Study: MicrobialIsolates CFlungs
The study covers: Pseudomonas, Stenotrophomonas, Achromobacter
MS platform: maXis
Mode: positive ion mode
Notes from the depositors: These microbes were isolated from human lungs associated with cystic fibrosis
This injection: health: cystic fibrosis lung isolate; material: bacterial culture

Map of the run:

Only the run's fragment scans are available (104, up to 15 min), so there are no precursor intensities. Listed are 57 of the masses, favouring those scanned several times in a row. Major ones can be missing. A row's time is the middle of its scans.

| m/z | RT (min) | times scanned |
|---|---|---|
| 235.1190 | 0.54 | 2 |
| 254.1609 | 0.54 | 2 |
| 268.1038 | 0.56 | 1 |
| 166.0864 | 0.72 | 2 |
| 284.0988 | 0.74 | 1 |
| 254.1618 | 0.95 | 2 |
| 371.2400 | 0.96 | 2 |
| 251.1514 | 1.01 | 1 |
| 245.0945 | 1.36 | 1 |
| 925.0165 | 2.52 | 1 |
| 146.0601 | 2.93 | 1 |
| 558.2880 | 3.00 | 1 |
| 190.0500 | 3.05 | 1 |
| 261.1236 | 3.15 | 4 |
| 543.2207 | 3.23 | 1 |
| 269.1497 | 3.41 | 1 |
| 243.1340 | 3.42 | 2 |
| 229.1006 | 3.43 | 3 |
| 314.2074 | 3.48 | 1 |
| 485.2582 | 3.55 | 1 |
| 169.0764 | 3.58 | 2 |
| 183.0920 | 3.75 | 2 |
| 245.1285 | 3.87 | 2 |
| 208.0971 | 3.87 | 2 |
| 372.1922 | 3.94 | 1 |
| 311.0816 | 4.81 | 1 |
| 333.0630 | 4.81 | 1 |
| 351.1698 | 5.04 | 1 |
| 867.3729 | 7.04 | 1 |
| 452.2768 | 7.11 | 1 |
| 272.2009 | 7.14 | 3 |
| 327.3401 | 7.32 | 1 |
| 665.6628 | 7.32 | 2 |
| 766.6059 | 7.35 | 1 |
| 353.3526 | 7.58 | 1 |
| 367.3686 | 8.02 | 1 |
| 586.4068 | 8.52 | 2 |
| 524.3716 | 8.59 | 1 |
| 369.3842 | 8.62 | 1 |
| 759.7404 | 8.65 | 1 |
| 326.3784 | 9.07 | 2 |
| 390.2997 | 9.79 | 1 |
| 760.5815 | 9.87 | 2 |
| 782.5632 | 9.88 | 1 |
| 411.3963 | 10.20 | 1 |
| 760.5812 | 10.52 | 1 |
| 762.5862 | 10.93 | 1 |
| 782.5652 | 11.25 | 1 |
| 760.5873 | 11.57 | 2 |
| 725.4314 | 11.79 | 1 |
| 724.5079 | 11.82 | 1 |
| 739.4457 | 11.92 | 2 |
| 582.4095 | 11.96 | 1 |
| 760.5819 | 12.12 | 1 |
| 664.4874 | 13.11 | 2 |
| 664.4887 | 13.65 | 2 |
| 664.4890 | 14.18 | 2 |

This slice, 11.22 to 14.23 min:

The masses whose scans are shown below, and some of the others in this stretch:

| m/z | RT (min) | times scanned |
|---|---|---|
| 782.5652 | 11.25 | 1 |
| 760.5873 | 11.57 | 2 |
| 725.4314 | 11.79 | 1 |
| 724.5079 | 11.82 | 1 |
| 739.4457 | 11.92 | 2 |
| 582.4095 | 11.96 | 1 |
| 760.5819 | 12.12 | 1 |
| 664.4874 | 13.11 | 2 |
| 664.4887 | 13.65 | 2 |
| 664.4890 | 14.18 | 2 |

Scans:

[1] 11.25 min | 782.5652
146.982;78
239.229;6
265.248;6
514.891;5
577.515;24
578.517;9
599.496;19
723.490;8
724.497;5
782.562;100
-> Lipid PC 34:1 (C42H82NO8P, [M+Na]+); chains and positions are not fixed. Estimated probability 0.93.
Peak assignments: m/z 146.982 C2H5NaO4P+ | m/z 265.248 C16H34NaO+ | m/z 723.490 C39H73NaO8P+ (C3H9N lost) | m/z 724.497 C38H72NNaO8P+ (C4H10 lost) | m/z 782.562 precursor

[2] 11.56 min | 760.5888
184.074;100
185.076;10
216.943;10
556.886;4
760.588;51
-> Lipid: PC 34:1 (C42H82NO8P, [M+H]+).

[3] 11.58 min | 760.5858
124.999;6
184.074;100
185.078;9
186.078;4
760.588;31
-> [M+H]+ of PC 34:1, C42H82NO8P (rule-based lipid annotation).
Peak assignments: m/z 124.999 C2H6O4P+ | m/z 760.588 precursor

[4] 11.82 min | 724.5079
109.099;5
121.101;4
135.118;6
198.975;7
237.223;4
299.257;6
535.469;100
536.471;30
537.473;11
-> By mass alone: 135.118 C10H15+. No confident formula. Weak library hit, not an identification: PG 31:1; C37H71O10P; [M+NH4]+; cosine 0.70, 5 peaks.

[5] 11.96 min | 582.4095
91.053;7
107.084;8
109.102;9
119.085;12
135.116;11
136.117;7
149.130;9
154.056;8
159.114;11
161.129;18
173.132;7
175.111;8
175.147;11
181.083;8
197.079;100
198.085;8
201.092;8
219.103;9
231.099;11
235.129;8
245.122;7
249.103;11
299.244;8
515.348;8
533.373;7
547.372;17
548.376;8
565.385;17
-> Mass differences fit NH3 to 565.385, H2O + NH3 to 547.372. By mass alone: 109.102 C8H13+. No confident formula. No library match.

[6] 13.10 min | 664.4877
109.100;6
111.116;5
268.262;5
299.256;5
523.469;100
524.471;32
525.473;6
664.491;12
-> Lipid: PE 30:0 (C35H70NO8P, [M+H]+).
Peak assignments: m/z 111.116 C8H15+ | m/z 268.262 C17H34NO+ | m/z 299.256 C18H35O3+ | m/z 523.469 C33H63O4+ | m/z 664.491 precursor

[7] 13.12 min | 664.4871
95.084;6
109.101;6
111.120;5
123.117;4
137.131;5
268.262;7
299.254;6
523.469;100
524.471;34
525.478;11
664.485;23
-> Lipid PE 30:0 (C35H70NO8P, [M+H]+); chains and positions are not fixed. Estimated probability 1.00.
Peak assignments: m/z 95.084 C7H11+ | m/z 109.101 C8H13+ | m/z 123.117 C9H15+ | m/z 137.131 C10H17+ | m/z 268.262 C17H34NO+ | m/z 523.469 C33H63O4+ | m/z 664.485 precursor

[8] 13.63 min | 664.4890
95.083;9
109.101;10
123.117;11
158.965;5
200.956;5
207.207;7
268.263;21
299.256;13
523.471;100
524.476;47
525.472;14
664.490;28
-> Fragments are those of a phosphatidylethanolamine. Mass fits PE 30:0, C35H70NO8P, as [M+H]+. Sum composition; the individual chains are not resolved.
Peak assignments: m/z 109.101 C8H13+ | m/z 123.117 C9H15+ | m/z 268.263 C17H34NO+ | m/z 299.256 C18H35O3+ | m/z 523.471 C33H63O4+ | m/z 664.490 precursor

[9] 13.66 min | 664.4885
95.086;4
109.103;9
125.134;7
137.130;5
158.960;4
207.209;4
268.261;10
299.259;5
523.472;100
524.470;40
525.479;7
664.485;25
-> Level 3: PE 30:0 | C35H70NO8P | [M+H]+.
Peak assignments: m/z 95.086 C7H11+ | m/z 125.134 C9H17+ | m/z 207.209 C15H27+ | m/z 299.259 C18H35O3+ | m/z 523.472 C33H63O4+ | m/z 524.470 C32H62NO4+ | m/z 664.485 precursor

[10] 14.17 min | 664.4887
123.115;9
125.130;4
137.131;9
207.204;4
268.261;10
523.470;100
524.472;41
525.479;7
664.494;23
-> Fragments are those of a phosphatidylethanolamine. Mass fits PE 30:0, C35H70NO8P, as [M+H]+.
Peak assignments: m/z 137.131 C10H17+ | m/z 268.261 C17H34NO+ | m/z 523.470 C33H63O4+ | m/z 664.494 precursor

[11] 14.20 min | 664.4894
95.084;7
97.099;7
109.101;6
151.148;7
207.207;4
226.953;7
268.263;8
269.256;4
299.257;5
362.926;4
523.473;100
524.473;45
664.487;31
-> Lipid: PE 30:0 (C35H70NO8P, [M+H]+). Only the total of carbons and double bonds is known.
Peak assignments: m/z 95.084 C7H11+ | m/z 109.101 C8H13+ | m/z 151.148 C11H19+ | m/z 268.263 C17H34NO+ | m/z 299.257 C18H35O3+ | m/z 523.473 C33H63O4+ | m/z 664.487 precursor

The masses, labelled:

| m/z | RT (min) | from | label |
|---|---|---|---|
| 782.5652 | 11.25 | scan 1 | PC 34:1, C42H82NO8P [M+Na]+ |
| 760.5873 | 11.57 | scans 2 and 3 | PC 34:1, C42H82NO8P [M+H]+ |
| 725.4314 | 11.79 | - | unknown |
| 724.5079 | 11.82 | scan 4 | unknown |
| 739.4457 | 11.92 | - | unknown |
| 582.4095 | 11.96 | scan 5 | unknown |
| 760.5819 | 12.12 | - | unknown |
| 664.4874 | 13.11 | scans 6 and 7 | PE 30:0, C35H70NO8P [M+H]+ |
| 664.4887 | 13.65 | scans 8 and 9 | PE 30:0, C35H70NO8P [M+H]+ |
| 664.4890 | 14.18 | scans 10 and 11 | PE 30:0, C35H70NO8P [M+H]+ |